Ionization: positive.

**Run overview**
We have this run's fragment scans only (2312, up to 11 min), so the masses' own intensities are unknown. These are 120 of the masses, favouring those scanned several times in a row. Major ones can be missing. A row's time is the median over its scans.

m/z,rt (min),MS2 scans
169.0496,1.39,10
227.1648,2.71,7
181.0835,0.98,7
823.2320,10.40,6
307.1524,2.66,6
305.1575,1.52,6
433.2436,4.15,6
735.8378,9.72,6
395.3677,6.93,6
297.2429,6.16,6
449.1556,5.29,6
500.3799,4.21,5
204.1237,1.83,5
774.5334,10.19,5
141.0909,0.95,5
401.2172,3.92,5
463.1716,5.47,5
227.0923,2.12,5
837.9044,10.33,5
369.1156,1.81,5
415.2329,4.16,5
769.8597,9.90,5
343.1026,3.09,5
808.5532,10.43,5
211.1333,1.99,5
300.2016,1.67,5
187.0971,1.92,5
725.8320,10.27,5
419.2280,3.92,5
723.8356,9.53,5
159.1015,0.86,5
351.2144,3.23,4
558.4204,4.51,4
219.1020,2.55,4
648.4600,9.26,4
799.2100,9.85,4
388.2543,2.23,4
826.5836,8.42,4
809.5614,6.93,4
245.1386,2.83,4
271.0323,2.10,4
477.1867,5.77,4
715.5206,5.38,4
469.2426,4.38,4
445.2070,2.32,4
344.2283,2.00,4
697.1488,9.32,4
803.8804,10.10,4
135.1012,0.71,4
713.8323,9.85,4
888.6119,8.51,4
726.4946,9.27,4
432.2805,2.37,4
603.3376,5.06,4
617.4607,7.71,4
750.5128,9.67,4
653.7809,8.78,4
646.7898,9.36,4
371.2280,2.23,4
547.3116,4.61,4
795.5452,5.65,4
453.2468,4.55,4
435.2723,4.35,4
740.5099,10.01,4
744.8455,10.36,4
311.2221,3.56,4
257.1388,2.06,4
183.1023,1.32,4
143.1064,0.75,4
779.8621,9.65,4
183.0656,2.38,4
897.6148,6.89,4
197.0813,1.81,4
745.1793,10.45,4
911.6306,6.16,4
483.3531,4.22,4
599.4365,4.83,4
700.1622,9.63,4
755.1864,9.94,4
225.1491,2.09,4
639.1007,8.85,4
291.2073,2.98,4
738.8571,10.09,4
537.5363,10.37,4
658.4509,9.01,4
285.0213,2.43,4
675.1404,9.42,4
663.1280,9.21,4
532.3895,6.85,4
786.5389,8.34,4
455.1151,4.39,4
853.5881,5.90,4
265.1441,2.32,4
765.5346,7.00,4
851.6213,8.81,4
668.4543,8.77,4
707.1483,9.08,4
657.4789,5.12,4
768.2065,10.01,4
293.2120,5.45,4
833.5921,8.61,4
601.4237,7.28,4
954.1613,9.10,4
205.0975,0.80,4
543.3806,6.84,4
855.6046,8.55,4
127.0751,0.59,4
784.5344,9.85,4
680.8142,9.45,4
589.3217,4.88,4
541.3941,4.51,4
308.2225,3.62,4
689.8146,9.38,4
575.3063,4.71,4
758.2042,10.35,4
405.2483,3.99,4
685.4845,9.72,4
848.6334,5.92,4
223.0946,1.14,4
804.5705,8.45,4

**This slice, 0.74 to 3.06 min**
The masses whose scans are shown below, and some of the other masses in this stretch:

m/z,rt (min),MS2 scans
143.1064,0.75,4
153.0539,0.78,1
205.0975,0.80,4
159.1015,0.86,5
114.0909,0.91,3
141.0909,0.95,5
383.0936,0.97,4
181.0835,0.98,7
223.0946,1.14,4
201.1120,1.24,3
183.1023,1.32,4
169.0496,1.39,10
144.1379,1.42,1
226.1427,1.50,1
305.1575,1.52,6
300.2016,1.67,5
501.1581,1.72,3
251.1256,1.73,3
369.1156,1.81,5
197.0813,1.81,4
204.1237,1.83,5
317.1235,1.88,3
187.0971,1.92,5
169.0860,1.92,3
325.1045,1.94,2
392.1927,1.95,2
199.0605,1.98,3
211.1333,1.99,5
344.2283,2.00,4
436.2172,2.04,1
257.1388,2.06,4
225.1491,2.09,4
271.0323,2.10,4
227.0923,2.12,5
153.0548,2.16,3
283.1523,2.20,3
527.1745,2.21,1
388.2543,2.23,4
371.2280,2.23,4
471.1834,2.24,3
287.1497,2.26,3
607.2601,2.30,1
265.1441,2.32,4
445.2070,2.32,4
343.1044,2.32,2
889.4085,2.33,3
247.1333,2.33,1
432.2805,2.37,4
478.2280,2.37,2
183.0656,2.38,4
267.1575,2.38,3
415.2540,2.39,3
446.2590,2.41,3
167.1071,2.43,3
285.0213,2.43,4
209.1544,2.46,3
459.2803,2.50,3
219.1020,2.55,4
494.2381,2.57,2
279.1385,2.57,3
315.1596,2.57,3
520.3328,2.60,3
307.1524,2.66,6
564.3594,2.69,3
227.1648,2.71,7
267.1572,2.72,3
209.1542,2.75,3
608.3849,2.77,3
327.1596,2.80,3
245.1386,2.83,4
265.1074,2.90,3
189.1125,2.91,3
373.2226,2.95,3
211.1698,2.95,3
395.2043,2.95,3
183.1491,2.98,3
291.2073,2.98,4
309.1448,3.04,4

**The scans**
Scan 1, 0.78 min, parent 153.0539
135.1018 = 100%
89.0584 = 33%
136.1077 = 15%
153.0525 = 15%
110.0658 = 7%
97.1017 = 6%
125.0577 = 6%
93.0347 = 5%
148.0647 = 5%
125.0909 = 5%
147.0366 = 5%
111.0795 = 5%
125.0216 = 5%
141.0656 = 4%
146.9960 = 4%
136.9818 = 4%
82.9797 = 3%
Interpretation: Unassigned.

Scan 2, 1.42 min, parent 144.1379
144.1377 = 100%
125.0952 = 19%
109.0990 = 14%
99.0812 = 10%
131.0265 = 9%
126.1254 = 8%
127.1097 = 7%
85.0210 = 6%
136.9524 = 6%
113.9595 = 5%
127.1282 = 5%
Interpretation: Composition C8H18NO+; not identified further.

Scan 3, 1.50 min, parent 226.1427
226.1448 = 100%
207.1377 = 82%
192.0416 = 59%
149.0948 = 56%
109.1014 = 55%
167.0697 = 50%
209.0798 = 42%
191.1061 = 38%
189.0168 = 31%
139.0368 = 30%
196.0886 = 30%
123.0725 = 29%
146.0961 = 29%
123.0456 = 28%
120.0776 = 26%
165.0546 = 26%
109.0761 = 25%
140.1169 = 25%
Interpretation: Neutral losses: H2O + NH3 to 191.1061, C3H9N to 167.0697. Fragments with one fitting formula: 109.1014 C8H13+.

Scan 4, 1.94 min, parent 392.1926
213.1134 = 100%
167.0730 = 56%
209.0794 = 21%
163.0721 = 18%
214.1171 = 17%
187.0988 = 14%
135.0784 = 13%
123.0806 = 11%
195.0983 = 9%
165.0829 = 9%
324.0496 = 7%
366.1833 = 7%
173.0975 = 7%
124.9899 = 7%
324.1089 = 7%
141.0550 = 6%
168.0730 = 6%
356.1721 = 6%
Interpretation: Best ion formula, uncertain: C17H30NO9+. A better scan would help confirm this.

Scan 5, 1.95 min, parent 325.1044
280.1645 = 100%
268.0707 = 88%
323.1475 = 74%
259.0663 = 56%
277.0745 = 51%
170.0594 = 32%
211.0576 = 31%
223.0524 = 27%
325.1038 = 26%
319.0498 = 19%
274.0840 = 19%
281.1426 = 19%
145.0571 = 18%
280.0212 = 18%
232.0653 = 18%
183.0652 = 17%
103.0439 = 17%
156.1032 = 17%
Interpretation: Best ion formula, uncertain: C17H18NaO5+. Much of the strong signal is not assigned to this ion.

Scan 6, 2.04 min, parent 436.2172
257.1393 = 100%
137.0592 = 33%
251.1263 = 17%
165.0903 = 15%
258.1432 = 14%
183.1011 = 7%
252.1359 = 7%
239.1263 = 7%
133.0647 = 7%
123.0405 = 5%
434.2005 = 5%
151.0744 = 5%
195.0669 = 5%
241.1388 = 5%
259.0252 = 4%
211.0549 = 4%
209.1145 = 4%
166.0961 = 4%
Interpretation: Ion C19H34NO10+, likely [M+NH4]+ of C19H30O10; structure open.

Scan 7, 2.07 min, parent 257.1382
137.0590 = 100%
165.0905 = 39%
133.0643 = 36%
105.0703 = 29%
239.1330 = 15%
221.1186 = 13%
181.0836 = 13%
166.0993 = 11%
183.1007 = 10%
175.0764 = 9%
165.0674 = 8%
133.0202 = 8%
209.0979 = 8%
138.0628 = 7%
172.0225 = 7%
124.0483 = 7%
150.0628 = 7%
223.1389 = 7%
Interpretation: Best ion formula, uncertain: C13H21O5+. (p = 0.87).
Peak formulas, by exact mass: m/z 183.1007 C10H15O3+ (loss of C3H6O2); m/z 166.0993 C10H14O2+•; m/z 165.0905 C10H13O2+ (loss of C3H8O3); m/z 137.0590 C8H9O2+; m/z 133.0643 C9H9O+; m/z 105.0703 C8H9+

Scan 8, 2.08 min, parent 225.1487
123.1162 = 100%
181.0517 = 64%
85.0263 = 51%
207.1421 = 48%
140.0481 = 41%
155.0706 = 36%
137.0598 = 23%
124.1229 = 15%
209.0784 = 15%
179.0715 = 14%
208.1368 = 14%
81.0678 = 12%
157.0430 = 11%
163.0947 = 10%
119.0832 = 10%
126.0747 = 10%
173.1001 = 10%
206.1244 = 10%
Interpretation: Composition C13H21O3+; not identified further.

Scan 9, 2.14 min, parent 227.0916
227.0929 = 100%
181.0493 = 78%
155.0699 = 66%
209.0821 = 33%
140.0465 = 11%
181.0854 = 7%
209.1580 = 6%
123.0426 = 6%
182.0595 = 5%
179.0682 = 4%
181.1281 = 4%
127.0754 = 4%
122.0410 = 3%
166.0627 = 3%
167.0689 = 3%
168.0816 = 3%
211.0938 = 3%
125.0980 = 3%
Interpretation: Neutral losses: C2H6O to 181.0493. Fragments with one fitting formula: 155.0699 C8H11O3+, 127.0754 C7H11O2+.

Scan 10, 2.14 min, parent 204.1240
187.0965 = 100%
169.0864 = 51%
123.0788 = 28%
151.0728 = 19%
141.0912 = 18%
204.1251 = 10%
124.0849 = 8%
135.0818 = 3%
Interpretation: Ion C9H18NO4+, likely [M+NH4]+ of C9H14O4; structure open. A better scan would help confirm this. (p = 0.86).
Peak formulas, by exact mass: m/z 187.0965 C9H15O4+ (loss of NH3); m/z 169.0864 C9H13O3+ (loss of H2O + NH3); m/z 141.0912 C8H13O2+ (loss of CH5NO2)

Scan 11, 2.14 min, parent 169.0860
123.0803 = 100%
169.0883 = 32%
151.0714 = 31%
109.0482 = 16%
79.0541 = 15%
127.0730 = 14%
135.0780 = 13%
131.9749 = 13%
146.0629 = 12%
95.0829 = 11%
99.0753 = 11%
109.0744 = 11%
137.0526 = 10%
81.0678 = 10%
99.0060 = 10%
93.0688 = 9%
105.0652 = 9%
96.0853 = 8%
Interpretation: Ion C9H13O3+, likely [M+H]+ of C9H12O3; structure open.

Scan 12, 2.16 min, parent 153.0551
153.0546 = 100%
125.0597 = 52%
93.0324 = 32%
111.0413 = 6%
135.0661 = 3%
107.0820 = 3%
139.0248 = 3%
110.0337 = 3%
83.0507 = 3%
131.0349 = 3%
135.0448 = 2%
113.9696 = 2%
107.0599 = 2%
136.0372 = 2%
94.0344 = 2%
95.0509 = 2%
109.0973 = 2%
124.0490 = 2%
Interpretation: Likely Vanillin, COc1cc(C=O)ccc1O (C8H8O3, [M+H]+). A better scan would help confirm this. (p = 0.81).
Possible structures for C8H8O3 [M+H]+ (probability): Vanillin, COc1cc(C=O)ccc1O, p=81%; something else, p=19%
Peak formulas, by exact mass: m/z 153.0546 precursor; m/z 135.0448 C8H7O2+ methylenedioxybenzyl or methoxybenzoyl; m/z 125.0597 C7H9O2+ (loss of CO); m/z 93.0324 C6H5O+ (loss of C2H4O2)

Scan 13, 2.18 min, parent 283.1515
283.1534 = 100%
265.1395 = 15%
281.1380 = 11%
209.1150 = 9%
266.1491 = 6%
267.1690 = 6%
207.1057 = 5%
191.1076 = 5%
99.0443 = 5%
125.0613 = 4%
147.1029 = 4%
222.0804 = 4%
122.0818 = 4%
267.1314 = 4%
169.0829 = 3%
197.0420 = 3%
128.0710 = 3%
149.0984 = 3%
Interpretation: Neutral losses: H2O to 265.1395. Fragments with one fitting formula: 99.0443 C5H7O2+.

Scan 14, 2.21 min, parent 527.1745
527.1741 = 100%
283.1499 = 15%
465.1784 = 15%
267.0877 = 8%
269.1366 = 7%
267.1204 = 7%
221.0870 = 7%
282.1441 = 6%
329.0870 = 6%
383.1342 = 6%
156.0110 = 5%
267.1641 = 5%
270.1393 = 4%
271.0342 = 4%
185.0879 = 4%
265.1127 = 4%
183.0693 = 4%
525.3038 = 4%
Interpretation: Best ion formula, uncertain: C22H32NaO13+. A better scan would help confirm this.

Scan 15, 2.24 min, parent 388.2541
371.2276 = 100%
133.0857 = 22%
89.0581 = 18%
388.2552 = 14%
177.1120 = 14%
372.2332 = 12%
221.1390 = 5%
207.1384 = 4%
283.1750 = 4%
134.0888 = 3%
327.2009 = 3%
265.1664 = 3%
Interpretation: C16H34O9, seen as [M+NH4]+; assigned to Octaethylene glycol, OCCOCCOCCOCCOCCOCCOCCOCCO. (p = 0.90). Likely class: Organooxygen compounds.
Possible structures for C16H34O9 [M+NH4]+ (probability): Octaethylene glycol, OCCOCCOCCOCCOCCOCCOCCOCCO, p=90%; something else, p=10%
Peak formulas, by exact mass: m/z 388.2552 precursor; m/z 371.2276 C16H35O9+ (loss of NH3); m/z 207.1384 C13H19O2+; m/z 177.1120 C8H17O4+ from *CCOCCOCCOCCO; m/z 133.0857 C6H13O3+ from *CCOCCOCCO

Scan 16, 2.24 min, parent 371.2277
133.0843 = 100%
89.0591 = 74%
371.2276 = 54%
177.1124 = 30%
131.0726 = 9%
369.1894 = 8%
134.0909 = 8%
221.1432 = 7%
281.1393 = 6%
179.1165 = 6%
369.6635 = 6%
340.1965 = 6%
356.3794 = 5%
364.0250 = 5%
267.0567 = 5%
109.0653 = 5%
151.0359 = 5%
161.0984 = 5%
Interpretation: Appears at about the same time as scan 15, and together they fit one molecule, C16H34O9, as [M+NH4]+ there and [M+H]+ here. The ion is then C16H35O9+.
Peak formulas, by exact mass: m/z 371.2276 precursor; m/z 177.1124 C8H17O4+; m/z 109.0653 C7H9O+; m/z 89.0591 C4H9O2+

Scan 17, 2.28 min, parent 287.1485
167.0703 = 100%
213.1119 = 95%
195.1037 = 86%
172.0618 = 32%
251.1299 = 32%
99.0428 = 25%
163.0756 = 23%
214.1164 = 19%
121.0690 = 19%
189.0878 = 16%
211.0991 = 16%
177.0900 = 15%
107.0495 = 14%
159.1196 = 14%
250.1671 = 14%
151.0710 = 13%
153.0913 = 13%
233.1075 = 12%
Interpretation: Best ion formula, uncertain: C14H23O6+.

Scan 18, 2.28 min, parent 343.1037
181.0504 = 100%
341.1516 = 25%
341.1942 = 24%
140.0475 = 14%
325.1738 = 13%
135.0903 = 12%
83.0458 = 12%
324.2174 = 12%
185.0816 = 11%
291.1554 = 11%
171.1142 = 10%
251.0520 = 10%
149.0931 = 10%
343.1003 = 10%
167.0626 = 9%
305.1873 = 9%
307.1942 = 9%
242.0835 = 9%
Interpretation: Composition C15H19O9+; not identified further. A better scan would help confirm this.

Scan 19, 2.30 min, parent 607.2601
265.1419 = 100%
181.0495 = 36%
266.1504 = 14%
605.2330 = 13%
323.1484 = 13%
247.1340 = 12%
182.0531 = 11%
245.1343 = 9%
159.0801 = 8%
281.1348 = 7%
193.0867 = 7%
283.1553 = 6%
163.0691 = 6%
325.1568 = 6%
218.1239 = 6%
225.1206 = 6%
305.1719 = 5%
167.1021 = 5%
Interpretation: Ion C27H43O15+, likely [M+H]+ of C27H42O15; structure open. A better scan would help confirm this. (p = 0.74).
Peak formulas, by exact mass: m/z 325.1568 C24H21O+; m/z 323.1484 C17H23O6+; m/z 266.1504 C15H22O4+•; m/z 265.1419 C15H21O4+; m/z 181.0495 C9H9O4+; m/z 159.0801 C11H11O+

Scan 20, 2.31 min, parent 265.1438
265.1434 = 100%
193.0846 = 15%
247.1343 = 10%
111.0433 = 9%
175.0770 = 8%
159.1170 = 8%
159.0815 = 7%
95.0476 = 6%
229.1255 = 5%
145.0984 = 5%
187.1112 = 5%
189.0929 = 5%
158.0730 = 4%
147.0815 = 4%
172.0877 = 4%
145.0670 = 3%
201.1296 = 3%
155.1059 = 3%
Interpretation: Composition C15H21O4+; not identified further. A better scan would help confirm this.

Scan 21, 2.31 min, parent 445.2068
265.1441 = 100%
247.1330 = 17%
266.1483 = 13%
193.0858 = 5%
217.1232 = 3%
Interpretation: C21H32O10, [M+H]+, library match (level 2). SMILES CC(C=CC1(O)C2(C)COC1(C)CC(OC1OC(CO)C(O)C(O)C1O)C2)=CC(=O)O Regioisomers cannot be ruled out by MS2.
Peak formulas, by exact mass: m/z 265.1441 C15H21O4+; m/z 247.1330 C15H19O3+; m/z 193.0858 C11H13O3+

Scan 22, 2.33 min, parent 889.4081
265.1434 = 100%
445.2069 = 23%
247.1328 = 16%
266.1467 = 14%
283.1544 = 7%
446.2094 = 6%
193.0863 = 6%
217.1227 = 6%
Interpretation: Appears at about the same time as scan 21, and together they fit one molecule, C21H32O10, as [M+H]+ there and [2M+H]+ here. That would make the ion C42H65O20+.
Peak formulas, by exact mass: m/z 445.2069 C21H33O10+; m/z 283.1544 C15H23O5+; m/z 265.1434 C15H21O4+; m/z 247.1328 C15H19O3+; m/z 217.1227 C14H17O2+; m/z 193.0863 C11H13O3+

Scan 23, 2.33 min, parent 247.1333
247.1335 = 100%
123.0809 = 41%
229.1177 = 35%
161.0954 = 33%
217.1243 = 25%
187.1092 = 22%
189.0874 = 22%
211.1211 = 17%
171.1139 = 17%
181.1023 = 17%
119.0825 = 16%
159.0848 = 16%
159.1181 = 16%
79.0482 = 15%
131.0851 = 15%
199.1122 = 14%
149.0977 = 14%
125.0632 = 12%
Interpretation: Composition C15H19O3+; not identified further.

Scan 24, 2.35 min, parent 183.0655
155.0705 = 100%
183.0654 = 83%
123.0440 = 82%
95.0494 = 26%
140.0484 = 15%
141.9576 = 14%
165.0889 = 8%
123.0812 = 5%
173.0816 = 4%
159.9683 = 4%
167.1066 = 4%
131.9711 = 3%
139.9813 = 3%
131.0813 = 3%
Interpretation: Likely Syringaldehyde, COc1cc(C=O)cc(OC)c1O (C9H10O4, [M+H]+). A better scan would help confirm this. (p = 0.76).
Possible structures for C9H10O4 [M+H]+ (probability): Syringaldehyde, COc1cc(C=O)cc(OC)c1O, p=76%; something else, p=24%
Peak formulas, by exact mass: m/z 183.0654 precursor; m/z 155.0705 C8H11O3+ (loss of CO); m/z 123.0440 C7H7O2+ (loss of C2H4O2); m/z 95.0494 C6H7O+ (loss of C3H4O3)

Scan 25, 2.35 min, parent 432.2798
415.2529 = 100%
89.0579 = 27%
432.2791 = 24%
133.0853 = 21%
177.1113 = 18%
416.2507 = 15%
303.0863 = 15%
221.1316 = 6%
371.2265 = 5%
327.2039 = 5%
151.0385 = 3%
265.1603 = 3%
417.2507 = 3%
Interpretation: Likely Nonaethylene glycol, OCCOCCOCCOCCOCCOCCOCCOCCOCCO (C18H38O10, [M+NH4]+). (p = 0.83). Likely class: Organooxygen compounds.
Possible structures for C18H38O10 [M+NH4]+ (probability): Nonaethylene glycol, OCCOCCOCCOCCOCCOCCOCCOCCOCCO, p=83%; something else, p=17%
Peak formulas, by exact mass: m/z 432.2791 precursor; m/z 415.2529 C18H39O10+ (loss of NH3); m/z 371.2265 C16H35O9+ from *OCCOCCOCCOCCOCCOCCOCCOCCO; m/z 221.1316 C17H17+; m/z 177.1113 C8H17O4+ from *CCOCCOCCOCCO; m/z 133.0853 C6H13O3+ from *CCOCCOCCO

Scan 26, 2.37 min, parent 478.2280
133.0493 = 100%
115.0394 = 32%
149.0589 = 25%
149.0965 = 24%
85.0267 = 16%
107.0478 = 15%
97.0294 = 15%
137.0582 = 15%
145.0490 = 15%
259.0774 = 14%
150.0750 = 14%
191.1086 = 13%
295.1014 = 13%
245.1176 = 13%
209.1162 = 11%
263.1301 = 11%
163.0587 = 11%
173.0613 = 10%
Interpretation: Likely CC(CCc1ccc(O)cc1)OC1OC(COC2OCC(O)(CO)C2O)C(O)C(O)C1O or a close isomer (C21H32O11, [M+NH4]+). (p = 0.80). Likely class: Fatty Acyls.
Possible structures for C21H32O11 [M+NH4]+ (probability): CC(CCc1ccc(O)cc1)OC1OC(COC2OCC(O)(CO)C2O)C(O)C(O)C1O, p=47%; CC(CCc1ccc(O)cc1)OC1OC(COC2OC(CO)C(O)C2O)C(O)C(O)C1O, p=4%; CC(CCc1ccc(O)cc1)OC1OC(COC2OCC(O)C(O)C2O)C(O)C(O)C1O, p=3%; something else, p=46%
Peak formulas, by exact mass: m/z 295.1014 C11H19O9+; m/z 245.1176 C15H17O3+; m/z 209.1162 C12H17O3+; m/z 150.0750 C5H12NO4+; m/z 149.0965 C10H13O+; m/z 149.0589 C9H9O2+; m/z 145.0490 C6H9O4+; m/z 133.0493 C5H9O4+; m/z 115.0394 C5H7O3+

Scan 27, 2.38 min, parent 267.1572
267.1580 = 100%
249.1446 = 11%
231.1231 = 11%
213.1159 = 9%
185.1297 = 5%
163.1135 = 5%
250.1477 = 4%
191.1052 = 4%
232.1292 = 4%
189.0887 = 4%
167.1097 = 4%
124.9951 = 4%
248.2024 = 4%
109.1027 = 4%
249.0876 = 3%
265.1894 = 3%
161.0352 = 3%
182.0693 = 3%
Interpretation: Unknown.

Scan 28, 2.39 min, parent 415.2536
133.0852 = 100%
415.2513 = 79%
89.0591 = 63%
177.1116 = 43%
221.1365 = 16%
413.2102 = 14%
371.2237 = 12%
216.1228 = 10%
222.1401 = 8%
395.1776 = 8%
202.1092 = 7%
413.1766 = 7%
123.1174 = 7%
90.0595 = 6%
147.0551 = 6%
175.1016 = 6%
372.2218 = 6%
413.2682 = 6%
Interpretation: Elutes with scan 25, and together they fit one molecule, C18H38O10, as [M+NH4]+ there and [M+H]+ here. Likely Nonaethylene glycol, OCCOCCOCCOCCOCCOCCOCCOCCOCCO (C18H38O10, [M+H]+). (p = 0.83). Likely class: Organooxygen compounds.
Possible structures for C18H38O10 [M+H]+ (probability): Nonaethylene glycol, OCCOCCOCCOCCOCCOCCOCCOCCOCCO, p=83%; OCCOCCOCCOCC(COCCO)COCCOCCOCCO, p=4%; something else, p=13%
Peak formulas, by exact mass: m/z 415.2513 precursor; m/z 177.1116 C8H17O4+ from *CCOCCOCCOCCO; m/z 133.0852 C6H13O3+ from *CCOCCOCCO; m/z 123.1174 C9H15+; m/z 89.0591 C4H9O2+ from *CCOCCO

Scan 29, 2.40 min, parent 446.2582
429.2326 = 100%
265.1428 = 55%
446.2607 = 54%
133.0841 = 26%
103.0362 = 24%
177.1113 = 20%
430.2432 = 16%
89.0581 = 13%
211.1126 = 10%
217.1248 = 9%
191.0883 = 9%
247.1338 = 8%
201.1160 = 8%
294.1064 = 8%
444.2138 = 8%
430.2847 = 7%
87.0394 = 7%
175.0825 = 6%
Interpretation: No confident match or formula.

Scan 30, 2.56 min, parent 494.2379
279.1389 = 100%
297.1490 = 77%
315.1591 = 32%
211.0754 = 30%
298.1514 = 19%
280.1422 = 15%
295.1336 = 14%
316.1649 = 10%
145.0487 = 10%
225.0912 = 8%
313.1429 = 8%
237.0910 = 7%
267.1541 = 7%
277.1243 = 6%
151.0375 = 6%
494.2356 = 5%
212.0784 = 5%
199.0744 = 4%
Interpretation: Ion C25H36NO9+, likely [M+NH4]+ of C25H32O9; structure open.

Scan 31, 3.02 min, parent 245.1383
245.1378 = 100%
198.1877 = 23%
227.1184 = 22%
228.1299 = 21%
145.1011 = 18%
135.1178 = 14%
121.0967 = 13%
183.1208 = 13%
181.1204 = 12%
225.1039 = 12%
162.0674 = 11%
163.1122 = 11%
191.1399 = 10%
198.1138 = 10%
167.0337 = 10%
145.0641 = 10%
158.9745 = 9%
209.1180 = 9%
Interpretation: Best ion formula, uncertain: C12H21O5+.

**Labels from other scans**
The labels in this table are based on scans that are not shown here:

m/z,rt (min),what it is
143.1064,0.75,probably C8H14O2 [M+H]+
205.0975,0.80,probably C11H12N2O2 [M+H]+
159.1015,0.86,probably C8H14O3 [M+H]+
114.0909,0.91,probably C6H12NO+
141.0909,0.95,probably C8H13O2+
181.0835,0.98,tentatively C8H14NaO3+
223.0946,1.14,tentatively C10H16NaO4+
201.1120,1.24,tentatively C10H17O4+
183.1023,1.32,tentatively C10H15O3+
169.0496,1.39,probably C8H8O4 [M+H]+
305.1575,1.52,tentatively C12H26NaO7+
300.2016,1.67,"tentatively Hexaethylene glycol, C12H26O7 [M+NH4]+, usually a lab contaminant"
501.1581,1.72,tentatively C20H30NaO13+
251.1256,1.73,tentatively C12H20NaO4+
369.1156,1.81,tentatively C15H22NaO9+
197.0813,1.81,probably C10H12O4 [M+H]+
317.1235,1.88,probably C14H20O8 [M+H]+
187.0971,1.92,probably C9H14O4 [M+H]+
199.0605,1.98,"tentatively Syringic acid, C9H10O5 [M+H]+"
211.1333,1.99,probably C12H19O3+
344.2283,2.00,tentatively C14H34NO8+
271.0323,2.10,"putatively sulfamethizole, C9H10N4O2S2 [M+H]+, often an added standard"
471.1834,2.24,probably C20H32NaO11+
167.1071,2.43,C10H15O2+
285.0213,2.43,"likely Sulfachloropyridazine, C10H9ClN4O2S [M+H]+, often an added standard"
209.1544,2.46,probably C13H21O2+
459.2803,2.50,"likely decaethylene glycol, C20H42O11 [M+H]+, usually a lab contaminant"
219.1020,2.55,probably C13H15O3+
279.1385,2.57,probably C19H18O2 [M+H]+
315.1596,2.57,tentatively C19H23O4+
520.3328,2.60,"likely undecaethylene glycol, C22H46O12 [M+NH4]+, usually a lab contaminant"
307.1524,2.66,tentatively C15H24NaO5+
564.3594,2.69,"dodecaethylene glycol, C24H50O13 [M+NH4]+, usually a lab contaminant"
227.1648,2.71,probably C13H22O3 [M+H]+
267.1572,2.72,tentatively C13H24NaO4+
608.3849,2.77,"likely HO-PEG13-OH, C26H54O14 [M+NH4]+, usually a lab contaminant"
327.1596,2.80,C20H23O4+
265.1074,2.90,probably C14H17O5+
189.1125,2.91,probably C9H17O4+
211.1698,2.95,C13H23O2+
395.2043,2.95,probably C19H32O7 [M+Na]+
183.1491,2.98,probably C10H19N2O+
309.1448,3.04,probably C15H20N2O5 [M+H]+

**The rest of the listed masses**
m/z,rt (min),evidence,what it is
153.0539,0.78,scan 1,unassigned
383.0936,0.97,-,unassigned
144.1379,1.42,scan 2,probably C8H18NO+
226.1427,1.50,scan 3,unassigned
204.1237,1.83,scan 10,probably C9H14O4 [M+NH4]+
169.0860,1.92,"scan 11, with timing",probably [M+H-H2O]+ of the molecule that gives 187.0971 (C9H14O4)
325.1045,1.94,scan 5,tentatively C17H18NaO5+ (the spectrum may be mixed)
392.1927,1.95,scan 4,tentatively C17H30NO9+
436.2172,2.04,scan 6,probably C19H30O10 [M+NH4]+
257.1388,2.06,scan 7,tentatively C13H21O5+
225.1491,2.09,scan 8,probably C13H21O3+
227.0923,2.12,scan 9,unassigned
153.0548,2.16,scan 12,"likely Vanillin, C8H8O3 [M+H]+"
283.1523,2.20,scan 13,unassigned
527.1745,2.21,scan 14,tentatively C22H32NaO13+
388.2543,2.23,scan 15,"Octaethylene glycol, C16H34O9 [M+NH4]+, usually a lab contaminant"
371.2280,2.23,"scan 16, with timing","probably [M+H]+ of the molecule that gives 388.2543 (Octaethylene glycol), usually a lab contaminant"
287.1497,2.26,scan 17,tentatively C14H23O6+
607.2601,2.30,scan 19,probably C27H42O15 [M+H]+
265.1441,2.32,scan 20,probably C15H21O4+
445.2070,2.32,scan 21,"putatively CC(C=CC1(O)C2(C)COC1(C)CC(OC1OC(CO)C(O)C(O)C1O)C2)=CC(=O)O or an isomer, C21H32O10 [M+H]+"
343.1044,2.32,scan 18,probably C15H19O9+
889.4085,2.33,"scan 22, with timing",probably [2M+H]+ of the molecule that gives 445.2070 (C21H32O10)
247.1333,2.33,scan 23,probably C15H19O3+
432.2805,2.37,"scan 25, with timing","probably [M+NH4]+ of the molecule that gives 415.2540 (likely Nonaethylene glycol), usually a lab contaminant"
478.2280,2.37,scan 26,"likely CC(CCc1ccc(O)cc1)OC1OC(COC2OCC(O)(CO)C2O)C(O)C(O)C1O or an isomer, C21H32O11 [M+NH4]+"
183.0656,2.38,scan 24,"likely Syringaldehyde, C9H10O4 [M+H]+"
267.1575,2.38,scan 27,unassigned
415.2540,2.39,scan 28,"likely Nonaethylene glycol, C18H38O10 [M+H]+, usually a lab contaminant"
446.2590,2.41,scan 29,unassigned
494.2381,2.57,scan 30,probably C25H32O9 [M+NH4]+
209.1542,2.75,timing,probably [M+H-H2O]+ of the molecule that gives 227.1648 (C13H22O3)
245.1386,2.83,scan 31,tentatively C12H21O5+
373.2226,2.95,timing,probably [M+H]+ of the molecule that gives 395.2043 (C19H32O7)
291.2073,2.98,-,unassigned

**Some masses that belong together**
- At 1.92 min, 2 masses probably come from one molecule, C9H14O4: 187.0971 [M+H]+ and 169.0860 [M+H-H2O]+.
- At 2.23 min, 2 masses probably come from one molecule, Octaethylene glycol (C16H34O9), usually a lab contaminant: 388.2543 [M+NH4]+ and 371.2280 [M+H]+.
- At 2.32 min, 2 masses probably come from one molecule, putatively CC(C=CC1(O)C2(C)COC1(C)CC(OC1OC(CO)C(O)C(O)C1O)C2)=CC(=O)O or an isomer (C21H32O10): 445.2070 [M+H]+ and 889.4085 [2M+H]+.
- At 2.39 min, 2 masses probably come from one molecule, likely Nonaethylene glycol (C18H38O10), usually a lab contaminant: 415.2540 [M+H]+ and 432.2805 [M+NH4]+.
- At 2.71 min, 2 masses probably come from one molecule, C13H22O3: 227.1648 [M+H]+ and 209.1542 [M+H-H2O]+.
- At 2.95 min, 2 masses probably come from one molecule, C19H32O7: 395.2043 [M+Na]+ and 373.2226 [M+H]+.